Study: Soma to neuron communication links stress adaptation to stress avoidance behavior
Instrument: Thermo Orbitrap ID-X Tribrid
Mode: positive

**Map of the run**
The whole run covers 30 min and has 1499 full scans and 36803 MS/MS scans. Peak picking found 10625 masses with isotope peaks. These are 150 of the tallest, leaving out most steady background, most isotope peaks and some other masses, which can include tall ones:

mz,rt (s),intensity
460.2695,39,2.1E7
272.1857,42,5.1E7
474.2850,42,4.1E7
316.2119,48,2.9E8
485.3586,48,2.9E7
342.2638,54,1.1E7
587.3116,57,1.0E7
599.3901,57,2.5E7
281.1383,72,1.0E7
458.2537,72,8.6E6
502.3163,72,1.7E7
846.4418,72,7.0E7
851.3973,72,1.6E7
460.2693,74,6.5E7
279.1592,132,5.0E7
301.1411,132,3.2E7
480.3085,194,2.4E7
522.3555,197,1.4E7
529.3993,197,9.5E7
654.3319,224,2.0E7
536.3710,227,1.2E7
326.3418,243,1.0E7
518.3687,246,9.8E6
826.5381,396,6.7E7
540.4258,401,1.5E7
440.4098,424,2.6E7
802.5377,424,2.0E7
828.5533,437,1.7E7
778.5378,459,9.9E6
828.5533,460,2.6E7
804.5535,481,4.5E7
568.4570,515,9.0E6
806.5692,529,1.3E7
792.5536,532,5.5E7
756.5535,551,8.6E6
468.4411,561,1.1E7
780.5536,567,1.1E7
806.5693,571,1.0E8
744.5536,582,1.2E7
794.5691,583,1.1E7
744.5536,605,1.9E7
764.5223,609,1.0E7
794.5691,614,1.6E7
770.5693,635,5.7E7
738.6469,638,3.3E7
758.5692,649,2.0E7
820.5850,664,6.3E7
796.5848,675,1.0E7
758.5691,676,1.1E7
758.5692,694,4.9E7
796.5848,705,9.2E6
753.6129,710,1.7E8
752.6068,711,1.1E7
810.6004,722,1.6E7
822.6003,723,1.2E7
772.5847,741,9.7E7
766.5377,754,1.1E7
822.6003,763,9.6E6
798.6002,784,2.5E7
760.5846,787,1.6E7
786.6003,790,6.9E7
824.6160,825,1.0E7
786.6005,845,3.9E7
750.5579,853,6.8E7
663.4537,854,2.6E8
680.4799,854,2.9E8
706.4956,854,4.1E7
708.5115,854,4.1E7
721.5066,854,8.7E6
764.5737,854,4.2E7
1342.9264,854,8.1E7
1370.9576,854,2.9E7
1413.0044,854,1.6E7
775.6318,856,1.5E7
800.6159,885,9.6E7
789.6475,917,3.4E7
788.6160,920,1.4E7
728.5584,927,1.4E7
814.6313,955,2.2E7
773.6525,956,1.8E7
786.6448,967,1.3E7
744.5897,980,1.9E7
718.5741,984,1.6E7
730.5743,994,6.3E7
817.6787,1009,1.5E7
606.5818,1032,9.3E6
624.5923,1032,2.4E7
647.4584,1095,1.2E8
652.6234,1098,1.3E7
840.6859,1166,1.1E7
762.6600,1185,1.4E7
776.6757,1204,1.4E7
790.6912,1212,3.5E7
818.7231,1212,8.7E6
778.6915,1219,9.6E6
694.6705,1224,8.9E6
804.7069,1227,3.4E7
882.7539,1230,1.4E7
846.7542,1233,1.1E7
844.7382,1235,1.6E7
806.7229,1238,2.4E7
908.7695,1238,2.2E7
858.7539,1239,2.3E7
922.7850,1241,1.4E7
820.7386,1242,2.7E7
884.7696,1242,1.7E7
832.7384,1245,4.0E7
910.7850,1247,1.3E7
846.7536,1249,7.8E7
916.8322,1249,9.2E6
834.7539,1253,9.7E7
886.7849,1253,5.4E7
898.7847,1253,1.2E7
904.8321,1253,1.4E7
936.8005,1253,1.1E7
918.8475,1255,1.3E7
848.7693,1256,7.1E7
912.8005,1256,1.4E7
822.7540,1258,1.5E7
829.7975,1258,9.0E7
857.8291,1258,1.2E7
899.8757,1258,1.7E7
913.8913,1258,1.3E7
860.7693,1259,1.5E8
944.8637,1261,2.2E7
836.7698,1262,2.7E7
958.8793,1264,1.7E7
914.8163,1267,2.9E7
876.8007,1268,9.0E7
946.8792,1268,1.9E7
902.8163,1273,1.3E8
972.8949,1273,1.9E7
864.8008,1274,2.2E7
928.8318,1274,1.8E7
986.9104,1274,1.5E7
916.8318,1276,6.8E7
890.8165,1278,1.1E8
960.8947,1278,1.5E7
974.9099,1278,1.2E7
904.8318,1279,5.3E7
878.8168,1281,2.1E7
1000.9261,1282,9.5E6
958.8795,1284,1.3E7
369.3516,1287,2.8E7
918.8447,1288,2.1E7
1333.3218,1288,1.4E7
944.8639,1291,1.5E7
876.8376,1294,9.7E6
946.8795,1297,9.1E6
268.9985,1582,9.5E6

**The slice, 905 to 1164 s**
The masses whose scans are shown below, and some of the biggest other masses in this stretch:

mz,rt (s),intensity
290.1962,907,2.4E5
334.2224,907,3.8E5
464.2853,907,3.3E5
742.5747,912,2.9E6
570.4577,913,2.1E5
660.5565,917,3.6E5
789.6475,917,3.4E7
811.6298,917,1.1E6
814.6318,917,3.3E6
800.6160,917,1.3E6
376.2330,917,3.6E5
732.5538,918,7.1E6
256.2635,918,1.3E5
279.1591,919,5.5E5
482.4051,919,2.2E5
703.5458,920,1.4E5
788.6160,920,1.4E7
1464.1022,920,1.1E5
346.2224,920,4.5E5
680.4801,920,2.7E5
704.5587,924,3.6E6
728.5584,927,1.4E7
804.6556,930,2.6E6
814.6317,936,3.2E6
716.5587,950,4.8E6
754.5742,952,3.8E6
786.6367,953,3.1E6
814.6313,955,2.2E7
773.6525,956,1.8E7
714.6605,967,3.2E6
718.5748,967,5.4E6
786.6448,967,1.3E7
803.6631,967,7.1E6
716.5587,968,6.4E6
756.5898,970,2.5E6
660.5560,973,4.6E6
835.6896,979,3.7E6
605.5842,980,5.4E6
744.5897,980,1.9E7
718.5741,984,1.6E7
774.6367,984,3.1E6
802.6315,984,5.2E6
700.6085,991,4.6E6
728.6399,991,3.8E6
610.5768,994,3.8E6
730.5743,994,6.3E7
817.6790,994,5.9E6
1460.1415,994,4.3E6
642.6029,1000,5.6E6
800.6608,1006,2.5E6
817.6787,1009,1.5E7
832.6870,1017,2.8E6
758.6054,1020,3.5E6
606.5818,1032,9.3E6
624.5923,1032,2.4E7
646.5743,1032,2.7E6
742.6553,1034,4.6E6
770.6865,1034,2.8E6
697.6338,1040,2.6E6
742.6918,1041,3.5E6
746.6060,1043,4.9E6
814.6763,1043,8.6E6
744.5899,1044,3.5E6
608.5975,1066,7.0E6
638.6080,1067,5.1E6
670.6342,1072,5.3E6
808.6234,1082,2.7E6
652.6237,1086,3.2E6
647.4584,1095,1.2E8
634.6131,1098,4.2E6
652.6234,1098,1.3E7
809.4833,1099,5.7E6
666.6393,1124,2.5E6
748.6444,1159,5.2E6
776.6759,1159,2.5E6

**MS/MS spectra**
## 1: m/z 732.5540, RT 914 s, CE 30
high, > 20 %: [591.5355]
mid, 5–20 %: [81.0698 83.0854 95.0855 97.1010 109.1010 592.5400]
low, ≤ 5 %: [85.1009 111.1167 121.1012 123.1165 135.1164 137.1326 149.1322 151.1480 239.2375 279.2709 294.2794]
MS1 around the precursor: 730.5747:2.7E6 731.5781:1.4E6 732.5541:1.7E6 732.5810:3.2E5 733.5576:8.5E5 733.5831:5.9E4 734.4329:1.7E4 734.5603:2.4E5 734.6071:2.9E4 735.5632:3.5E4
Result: [M+H]+ of PE 35:1, C40H78NO8P (rule-based lipid annotation). Sum composition; the individual chains are not resolved.
Peak assignments:
- 81.0698: C6H9+
- 83.0854: C6H11+
- 95.0855: C7H11+
- 97.1010: C7H13+
- 109.1010: C8H13+
- 123.1165: C9H15+
- 591.5355: C38H71O4+ (loss of C2H8NO4P)

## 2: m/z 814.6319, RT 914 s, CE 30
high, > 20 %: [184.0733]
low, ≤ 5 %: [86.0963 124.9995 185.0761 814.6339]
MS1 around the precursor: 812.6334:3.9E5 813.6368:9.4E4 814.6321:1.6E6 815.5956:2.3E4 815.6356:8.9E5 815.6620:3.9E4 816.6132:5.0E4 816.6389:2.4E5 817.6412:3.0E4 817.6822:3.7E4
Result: C46H89NO8P+; most likely C46H88NO8P as [M+H]+. No structure assigned. Class: Glycerophospholipids.
Peak assignments:
- 184.0733: C5H15NO4P+
- 814.6339: C46H89NO8P+ precursor

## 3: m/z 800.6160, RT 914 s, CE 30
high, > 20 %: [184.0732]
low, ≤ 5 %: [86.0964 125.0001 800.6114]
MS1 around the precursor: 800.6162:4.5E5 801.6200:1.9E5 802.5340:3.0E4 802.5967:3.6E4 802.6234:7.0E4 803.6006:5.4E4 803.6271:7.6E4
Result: C45H87NO8P+; most likely C45H86NO8P as [M+H]+. No structure assigned. Class: Glycerophospholipids.
Peak assignments:
- 184.0732: C5H15NO4P+
- 800.6114: C45H87NO8P+ precursor

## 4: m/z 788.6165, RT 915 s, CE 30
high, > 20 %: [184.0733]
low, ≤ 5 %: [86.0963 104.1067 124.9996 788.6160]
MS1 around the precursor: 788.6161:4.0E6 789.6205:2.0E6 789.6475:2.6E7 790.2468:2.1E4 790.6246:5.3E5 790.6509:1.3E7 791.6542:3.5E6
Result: C44H87NO8P+; most likely C44H86NO8P as [M+H]+. No structure assigned. Class: Glycerophospholipids.
Peak assignments:
- 184.0733: C5H15NO4P+
- 788.6160: C44H87NO8P+ precursor

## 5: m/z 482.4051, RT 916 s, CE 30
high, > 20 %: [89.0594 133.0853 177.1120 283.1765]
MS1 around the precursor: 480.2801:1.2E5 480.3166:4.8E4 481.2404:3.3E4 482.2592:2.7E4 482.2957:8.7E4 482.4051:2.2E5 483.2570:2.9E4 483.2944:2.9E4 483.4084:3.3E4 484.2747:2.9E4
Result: C25H56NO7+; most likely C25H52O7 as [M+NH4]+. No structure assigned. Class: Organooxygen compounds.
Chance of each structure for C25H52O7 [M+NH4]+:
- CCCCCCCCCCCCCOCCOCCOCCOCCOCCOCCO: 0.28
- CCCCCCCCCCCC(C)OCCOCCOCCOCCOCCOCCO (in silico): 0.06
- something else: 0.66

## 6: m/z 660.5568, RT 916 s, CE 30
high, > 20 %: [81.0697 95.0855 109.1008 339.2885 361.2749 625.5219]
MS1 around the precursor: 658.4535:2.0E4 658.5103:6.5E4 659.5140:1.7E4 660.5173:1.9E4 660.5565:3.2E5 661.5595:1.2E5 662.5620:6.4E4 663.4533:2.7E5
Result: The ion is C41H74NO5+. Class: Glycerolipids.
Peak assignments:
- 81.0697: C6H9+
- 95.0855: C7H11+
- 109.1008: C8H13+
- 339.2885: C21H39O3+
- 361.2749: C26H35N+•

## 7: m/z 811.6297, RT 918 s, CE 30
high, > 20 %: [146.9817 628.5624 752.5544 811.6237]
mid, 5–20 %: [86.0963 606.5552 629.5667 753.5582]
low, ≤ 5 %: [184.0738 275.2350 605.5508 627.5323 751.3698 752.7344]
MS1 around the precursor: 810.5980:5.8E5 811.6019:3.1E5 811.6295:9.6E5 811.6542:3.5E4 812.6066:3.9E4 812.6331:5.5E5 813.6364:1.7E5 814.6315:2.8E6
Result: Probably SM 39:1;O3, C44H89N2O7P, as [M+Na]+.
Peak assignments:
- 86.0963: C5H12N+
- 146.9817: C2H5NaO4P+
- 628.5624: C39H75NNaO3+ (loss of C5H14NO4P)
- 752.5544: C41H80NNaO7P+ (loss of C3H9N)
- 811.6237: C44H89N2NaO7P+ precursor

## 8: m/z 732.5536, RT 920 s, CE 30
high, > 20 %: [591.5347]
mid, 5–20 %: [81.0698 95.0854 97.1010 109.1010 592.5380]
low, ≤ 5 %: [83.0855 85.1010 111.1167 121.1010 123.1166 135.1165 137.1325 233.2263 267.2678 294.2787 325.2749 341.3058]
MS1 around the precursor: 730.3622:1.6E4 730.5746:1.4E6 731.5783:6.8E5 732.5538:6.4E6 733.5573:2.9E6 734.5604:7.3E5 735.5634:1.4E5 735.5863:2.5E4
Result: Fragments are those of a phosphatidylethanolamine. Mass fits PE 35:1, C40H78NO8P, as [M+H]+. Only the total of carbons and double bonds is known.
Peak assignments:
- 81.0698: C6H9+
- 83.0855: C6H11+
- 95.0854: C7H11+
- 97.1010: C7H13+
- 109.1010: C8H13+
- 591.5347: C38H71O4+ (loss of C2H8NO4P)

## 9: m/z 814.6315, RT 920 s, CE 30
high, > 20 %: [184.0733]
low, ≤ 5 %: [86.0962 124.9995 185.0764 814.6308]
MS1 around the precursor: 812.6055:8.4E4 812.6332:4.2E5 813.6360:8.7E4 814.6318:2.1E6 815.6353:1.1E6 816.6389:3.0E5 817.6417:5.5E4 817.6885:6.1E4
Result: C46H89NO8P+; most likely C46H88NO8P as [M+H]+. No structure assigned. Class: Glycerophospholipids.
Peak assignments:
- 184.0733: C5H15NO4P+
- 814.6308: C46H89NO8P+ precursor

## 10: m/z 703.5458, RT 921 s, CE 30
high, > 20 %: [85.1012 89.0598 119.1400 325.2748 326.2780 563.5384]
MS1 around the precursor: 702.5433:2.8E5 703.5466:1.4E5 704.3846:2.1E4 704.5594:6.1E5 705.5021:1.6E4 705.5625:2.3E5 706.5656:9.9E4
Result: Ion formula probably C39H77NO7P+. The selected precursor is its M+1 isotope peak.

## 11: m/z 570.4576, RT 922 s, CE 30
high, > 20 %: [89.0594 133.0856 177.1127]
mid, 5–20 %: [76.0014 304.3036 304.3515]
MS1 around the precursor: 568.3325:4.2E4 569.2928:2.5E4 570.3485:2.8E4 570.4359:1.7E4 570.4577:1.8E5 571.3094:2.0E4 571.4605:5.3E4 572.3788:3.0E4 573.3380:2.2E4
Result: C29H64NO9+; most likely C29H60O9 as [M+NH4]+. No structure assigned. Class: Organooxygen compounds.
Chance of each structure for C29H60O9 [M+NH4]+:
- CCCCCCCCCCCC(C)OCCOCCOCCOCCOCCOCCOCCOCCO: 0.26
- CCCCCCCCCCCCCOCCOCCOCCOCCOCCOCCOCCOCCO: 0.14
- CCCCCCCCCCC(CC)OCCOCCOCCOCCOCCOCCOCCOCCO (in silico): 0.04
- CCCCCCC(CCCCCC)OCCOCCOCCOCCOCCOCCOCCOCCO (in silico): 0.03
- something else: 0.53
Peak assignments:
- 89.0594: C4H9O2+
- 133.0856: C6H13O3+
- 177.1127: C8H17O4+

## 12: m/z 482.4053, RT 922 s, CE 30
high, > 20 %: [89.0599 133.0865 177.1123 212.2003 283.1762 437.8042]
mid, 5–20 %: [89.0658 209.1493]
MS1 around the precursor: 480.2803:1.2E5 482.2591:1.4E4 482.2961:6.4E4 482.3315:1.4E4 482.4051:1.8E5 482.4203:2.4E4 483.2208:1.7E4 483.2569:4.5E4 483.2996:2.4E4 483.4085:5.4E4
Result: The ion is C25H56NO7+. Class: Organooxygen compounds.
Peak assignments:
- 212.2003: C13H26NO+

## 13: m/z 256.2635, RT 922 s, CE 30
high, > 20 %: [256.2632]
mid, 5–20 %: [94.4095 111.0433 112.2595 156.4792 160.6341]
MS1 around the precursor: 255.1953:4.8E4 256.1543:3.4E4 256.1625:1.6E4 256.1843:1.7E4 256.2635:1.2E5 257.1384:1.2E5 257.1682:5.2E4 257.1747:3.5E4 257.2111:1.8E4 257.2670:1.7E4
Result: Ion formula probably C16H34NO+. Possibly formed in the source.

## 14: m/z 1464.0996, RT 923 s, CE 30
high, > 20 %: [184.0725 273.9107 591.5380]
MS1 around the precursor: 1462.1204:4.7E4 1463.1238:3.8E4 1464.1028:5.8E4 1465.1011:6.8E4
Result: Ion formula probably C80H157N2O16P2+. Another ion of the same compound would help confirm this. Some main peaks are unassigned, so the spectrum may be mixed.

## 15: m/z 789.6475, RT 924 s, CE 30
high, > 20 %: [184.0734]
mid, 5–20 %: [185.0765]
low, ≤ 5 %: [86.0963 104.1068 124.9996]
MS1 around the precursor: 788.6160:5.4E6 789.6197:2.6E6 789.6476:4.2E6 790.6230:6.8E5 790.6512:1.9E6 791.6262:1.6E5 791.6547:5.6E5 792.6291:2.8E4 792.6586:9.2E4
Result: Comes out with scan 7, and the two masses fit one molecule, C44H89N2O7P, as [M+Na]+ there and [M+H]+ here. That would make the ion C44H90N2O7P+.
Peak assignments:
- 184.0734: C5H15NO4P+

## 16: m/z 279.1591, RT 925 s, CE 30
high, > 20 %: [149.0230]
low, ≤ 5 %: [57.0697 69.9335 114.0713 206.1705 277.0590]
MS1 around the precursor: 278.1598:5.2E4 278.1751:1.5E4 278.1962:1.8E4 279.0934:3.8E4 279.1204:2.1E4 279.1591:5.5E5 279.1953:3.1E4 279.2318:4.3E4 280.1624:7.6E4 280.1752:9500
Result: [M+H]+ of C16H22O4; a weak lead is Diisobutyl phthalate, CC(C)COC(=O)c1ccccc1C(=O)OCC(C)C or something close to it. Class: Benzene and substituted derivatives.
Peak assignments:
- 57.0697: C4H9+
- 149.0230: C8H5O3+ (loss of C8H18O)

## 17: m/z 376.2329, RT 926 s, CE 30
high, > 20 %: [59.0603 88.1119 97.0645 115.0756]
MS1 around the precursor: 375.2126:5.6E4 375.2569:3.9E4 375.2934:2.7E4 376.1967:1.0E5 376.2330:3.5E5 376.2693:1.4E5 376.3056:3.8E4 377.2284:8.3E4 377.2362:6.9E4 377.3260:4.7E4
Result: Ion formula probably C18H34NO7+. A better scan would help confirm this.
Peak assignments:
- 88.1119: C5H14N+
- 97.0645: C6H9O+
- 115.0756: C6H11O2+

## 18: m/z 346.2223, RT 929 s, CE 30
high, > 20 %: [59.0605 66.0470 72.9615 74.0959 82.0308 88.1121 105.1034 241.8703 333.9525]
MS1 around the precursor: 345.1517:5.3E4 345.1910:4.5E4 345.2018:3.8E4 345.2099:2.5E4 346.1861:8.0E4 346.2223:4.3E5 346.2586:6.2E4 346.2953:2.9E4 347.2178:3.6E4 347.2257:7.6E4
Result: Ion formula probably C17H32NO6+. Some main peaks are unassigned, so the spectrum may be mixed.

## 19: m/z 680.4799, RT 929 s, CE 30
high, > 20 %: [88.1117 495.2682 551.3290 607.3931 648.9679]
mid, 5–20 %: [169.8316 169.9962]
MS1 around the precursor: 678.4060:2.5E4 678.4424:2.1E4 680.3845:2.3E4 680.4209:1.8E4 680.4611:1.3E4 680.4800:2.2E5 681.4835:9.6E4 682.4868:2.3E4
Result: Ion formula probably C42H67NO4P+. A better scan would help confirm this.

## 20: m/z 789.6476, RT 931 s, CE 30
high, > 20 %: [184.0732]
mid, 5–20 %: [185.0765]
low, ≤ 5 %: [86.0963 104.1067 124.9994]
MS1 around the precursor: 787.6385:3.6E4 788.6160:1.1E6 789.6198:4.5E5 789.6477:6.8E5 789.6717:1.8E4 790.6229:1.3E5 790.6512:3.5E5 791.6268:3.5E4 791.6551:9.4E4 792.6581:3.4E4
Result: This mass peaks at the same time as that of scan 7, and the two masses fit one molecule, C44H89N2O7P, as [M+Na]+ there and [M+H]+ here. So this ion is probably C44H90N2O7P+.
Peak assignments:
- 184.0732: C5H15NO4P+

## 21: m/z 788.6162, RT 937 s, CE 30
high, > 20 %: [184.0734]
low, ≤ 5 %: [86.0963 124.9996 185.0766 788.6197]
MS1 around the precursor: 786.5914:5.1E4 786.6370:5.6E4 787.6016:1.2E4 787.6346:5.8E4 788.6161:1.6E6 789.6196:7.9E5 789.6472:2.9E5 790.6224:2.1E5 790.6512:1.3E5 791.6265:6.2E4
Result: C44H87NO8P+; most likely C44H86NO8P as [M+H]+. No structure assigned. Class: Glycerophospholipids.
Peak assignments:
- 184.0734: C5H15NO4P+
- 788.6197: C44H87NO8P+ precursor

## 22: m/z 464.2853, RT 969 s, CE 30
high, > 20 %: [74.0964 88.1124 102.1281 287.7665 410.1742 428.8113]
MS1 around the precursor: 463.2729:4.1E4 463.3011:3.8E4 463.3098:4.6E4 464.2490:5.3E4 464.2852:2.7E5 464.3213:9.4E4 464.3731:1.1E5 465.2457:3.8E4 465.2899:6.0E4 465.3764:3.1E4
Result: Formula candidates: C22H42NO9+, score 0.58. Low-mass fragments fit 88.1124 C5H14N+, 74.0964 C4H12N+. The spectrum may be mixed.

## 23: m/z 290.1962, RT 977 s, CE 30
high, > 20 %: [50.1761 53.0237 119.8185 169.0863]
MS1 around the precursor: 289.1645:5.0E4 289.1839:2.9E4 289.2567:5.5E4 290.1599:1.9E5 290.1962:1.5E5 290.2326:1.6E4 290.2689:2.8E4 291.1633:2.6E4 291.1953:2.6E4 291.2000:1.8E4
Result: Ion formula probably C14H28NO5+. A better scan would help confirm this. Some main peaks are unassigned, so the spectrum may be mixed. The spectrum may be mixed.

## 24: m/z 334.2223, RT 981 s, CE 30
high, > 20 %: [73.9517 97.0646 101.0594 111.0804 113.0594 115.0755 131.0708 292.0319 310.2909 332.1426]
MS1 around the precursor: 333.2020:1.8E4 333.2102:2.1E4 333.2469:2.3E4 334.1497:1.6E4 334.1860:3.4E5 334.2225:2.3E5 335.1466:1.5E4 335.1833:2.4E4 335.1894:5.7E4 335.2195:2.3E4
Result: C16H32NO6+; most likely C16H28O6 as [M+NH4]+. No structure assigned. The spectrum may be mixed.
Peak assignments:
- 97.0646: C6H9O+
- 101.0594: C5H9O2+
- 111.0804: C7H11O+
- 113.0594: C6H9O2+
- 115.0755: C6H11O2+
- 131.0708: C6H11O3+

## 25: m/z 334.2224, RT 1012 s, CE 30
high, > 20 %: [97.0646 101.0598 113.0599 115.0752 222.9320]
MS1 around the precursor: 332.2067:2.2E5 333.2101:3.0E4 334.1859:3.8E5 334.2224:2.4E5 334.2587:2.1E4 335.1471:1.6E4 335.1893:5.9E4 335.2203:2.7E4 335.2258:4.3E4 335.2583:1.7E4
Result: The ion is C16H32NO6+.
Peak assignments:
- 97.0646: C6H9O+
- 101.0598: C5H9O2+
- 113.0599: C6H9O2+
- 115.0752: C6H11O2+

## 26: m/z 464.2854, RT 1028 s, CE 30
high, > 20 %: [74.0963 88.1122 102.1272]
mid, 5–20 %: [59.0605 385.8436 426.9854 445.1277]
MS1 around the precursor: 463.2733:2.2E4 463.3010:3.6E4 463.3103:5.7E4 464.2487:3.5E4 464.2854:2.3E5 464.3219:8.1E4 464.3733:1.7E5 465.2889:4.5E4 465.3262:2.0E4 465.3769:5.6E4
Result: Ion formula probably C22H42NO9+. Another ion of the same compound would help confirm this. The spectrum may be mixed.
Peak assignments:
- 74.0963: C4H12N+
- 88.1122: C5H14N+
- 102.1272: C6H16N+

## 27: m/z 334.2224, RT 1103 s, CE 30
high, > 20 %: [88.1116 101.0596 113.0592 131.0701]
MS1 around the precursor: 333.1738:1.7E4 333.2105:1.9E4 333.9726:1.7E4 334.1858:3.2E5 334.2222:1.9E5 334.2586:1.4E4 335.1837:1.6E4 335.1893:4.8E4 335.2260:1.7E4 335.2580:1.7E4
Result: The ion is C16H32NO6+.
Peak assignments:
- 88.1116: C5H14N+
- 101.0596: C5H9O2+
- 113.0592: C6H9O2+
- 131.0701: C6H11O3+

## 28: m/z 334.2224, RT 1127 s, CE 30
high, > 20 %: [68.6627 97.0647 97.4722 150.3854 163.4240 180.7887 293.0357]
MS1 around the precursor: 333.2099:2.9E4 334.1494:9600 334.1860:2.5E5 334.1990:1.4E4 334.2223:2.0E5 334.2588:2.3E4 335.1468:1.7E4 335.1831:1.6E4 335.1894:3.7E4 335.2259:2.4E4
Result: The ion is C16H32NO6+. A better scan would help confirm this. Some main peaks are unassigned, so the spectrum may be mixed. The spectrum may be mixed.

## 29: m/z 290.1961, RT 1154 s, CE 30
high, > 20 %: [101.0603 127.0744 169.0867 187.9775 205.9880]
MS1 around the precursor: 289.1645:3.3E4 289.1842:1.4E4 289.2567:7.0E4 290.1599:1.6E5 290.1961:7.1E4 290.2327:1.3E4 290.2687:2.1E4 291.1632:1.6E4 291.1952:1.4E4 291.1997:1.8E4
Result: Ion formula probably C14H28NO5+. The call may need more than this one scan. Some main peaks are unassigned, so the spectrum may be mixed. The spectrum may be mixed.

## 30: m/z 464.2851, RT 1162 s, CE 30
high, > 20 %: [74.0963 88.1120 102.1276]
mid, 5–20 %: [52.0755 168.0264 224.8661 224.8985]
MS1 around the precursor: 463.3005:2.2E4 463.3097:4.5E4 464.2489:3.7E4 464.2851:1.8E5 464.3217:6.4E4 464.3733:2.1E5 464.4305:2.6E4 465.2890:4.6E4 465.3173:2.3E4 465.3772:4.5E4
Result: Formula candidates: C22H42NO9+, score 0.74. If C22H42NO9+: assigned ions: 102.1276 C6H16N+, 88.1120 C5H14N+, 74.0963 C4H12N+. The spectrum may be mixed.

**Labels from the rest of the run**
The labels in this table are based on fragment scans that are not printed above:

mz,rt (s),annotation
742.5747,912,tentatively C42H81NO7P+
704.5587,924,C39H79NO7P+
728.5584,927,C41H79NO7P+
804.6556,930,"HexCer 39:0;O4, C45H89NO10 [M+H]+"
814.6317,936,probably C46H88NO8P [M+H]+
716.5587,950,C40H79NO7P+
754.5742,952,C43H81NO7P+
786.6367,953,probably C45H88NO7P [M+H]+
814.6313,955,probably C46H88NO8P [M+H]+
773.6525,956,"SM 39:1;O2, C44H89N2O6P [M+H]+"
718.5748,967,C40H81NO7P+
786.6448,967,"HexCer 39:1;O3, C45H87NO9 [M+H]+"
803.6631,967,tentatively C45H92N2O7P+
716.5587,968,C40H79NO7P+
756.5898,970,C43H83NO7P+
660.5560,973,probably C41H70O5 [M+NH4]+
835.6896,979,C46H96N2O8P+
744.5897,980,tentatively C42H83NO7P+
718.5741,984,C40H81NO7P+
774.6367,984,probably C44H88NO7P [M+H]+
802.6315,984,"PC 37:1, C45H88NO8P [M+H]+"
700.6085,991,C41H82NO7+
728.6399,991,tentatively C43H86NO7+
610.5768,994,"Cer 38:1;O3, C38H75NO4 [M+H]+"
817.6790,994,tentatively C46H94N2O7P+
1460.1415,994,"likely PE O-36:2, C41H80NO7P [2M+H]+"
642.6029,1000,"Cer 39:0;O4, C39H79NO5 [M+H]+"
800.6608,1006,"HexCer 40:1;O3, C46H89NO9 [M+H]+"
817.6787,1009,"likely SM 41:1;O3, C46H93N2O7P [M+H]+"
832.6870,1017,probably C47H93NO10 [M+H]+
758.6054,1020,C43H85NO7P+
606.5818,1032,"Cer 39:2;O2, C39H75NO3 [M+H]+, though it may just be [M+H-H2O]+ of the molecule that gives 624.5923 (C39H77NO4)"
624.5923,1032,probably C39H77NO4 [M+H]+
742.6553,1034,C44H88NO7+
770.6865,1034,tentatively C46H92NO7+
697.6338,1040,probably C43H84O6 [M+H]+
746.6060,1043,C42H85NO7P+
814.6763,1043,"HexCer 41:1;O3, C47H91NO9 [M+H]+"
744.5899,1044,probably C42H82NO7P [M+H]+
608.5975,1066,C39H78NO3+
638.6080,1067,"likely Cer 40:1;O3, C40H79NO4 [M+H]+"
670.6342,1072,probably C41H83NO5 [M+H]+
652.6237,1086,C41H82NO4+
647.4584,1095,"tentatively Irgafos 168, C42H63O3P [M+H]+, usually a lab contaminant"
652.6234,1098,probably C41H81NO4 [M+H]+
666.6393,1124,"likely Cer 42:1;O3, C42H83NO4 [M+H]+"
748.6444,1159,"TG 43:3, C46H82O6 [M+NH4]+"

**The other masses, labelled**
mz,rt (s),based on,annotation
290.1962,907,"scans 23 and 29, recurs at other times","tentatively C14H28NO5+ (the spectrum may be mixed) (perhaps background, or a peak's tail)"
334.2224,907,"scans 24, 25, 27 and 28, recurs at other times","probably C16H28O6 [M+NH4]+ (the spectrum may be mixed) (perhaps background, or a peak's tail)"
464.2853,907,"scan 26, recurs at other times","tentatively C22H42NO9+ (the spectrum may be mixed) (perhaps background, or a peak's tail)"
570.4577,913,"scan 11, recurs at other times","probably C29H60O9 [M+NH4]+ (perhaps background, or a peak's tail)"
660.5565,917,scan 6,C41H74NO5+
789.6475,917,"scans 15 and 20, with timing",probably [M+H]+ of the molecule that gives 811.6298 (likely SM 39:1;O3)
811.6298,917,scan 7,"likely SM 39:1;O3, C44H89N2O7P [M+Na]+"
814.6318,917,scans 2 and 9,probably C46H88NO8P [M+H]+
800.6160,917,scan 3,probably C45H86NO8P [M+H]+
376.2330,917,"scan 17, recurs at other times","tentatively C18H34NO7+ (perhaps background, or a peak's tail)"
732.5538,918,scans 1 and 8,"PE 35:1, C40H78NO8P [M+H]+"
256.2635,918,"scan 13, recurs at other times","tentatively C16H34NO+ (perhaps background, or a peak's tail)"
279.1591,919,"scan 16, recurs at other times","tentatively Diisobutyl phthalate or an isomer, C16H22O4 [M+H]+, usually a lab contaminant (perhaps background, or a peak's tail)"
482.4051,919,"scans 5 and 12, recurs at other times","probably C25H52O7 [M+NH4]+ (perhaps background, or a peak's tail)"
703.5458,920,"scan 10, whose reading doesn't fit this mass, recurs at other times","unknown (perhaps background, or a peak's tail)"
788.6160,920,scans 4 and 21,probably C44H86NO8P [M+H]+
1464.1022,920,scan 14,tentatively C80H157N2O16P2+ (the spectrum may be mixed)
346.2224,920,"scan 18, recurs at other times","tentatively C17H32NO6+ (the spectrum may be mixed) (perhaps background, or a peak's tail)"
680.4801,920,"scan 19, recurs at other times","tentatively C42H67NO4P+ (perhaps background, or a peak's tail)"
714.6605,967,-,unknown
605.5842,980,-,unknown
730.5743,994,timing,probably [M+H]+ of the molecule that gives 1460.1415 (likely PE O-36:2)
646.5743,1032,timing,probably [M+Na]+ of the molecule that gives 624.5923 (C39H77NO4)
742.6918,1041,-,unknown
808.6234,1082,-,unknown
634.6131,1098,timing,probably [M+H-H2O]+ of the molecule that gives 652.6234 (C41H81NO4)
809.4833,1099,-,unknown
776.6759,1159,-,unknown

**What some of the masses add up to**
- At 917 s, 2 masses probably come from one molecule, likely SM 39:1;O3 (C44H89N2O7P): 811.6298 [M+Na]+ and 789.6475 [M+H]+.
- At 994 s, 2 masses probably come from one molecule, likely PE O-36:2 (C41H80NO7P): 1460.1415 [2M+H]+ and 730.5743 [M+H]+.
- At 1032 s, 2 masses probably come from one molecule, C39H77NO4: 624.5923 [M+H]+ and 646.5743 [M+Na]+.
- At 1098 s, 2 masses probably come from one molecule, C41H81NO4: 652.6234 [M+H]+ and 634.6131 [M+H-H2O]+.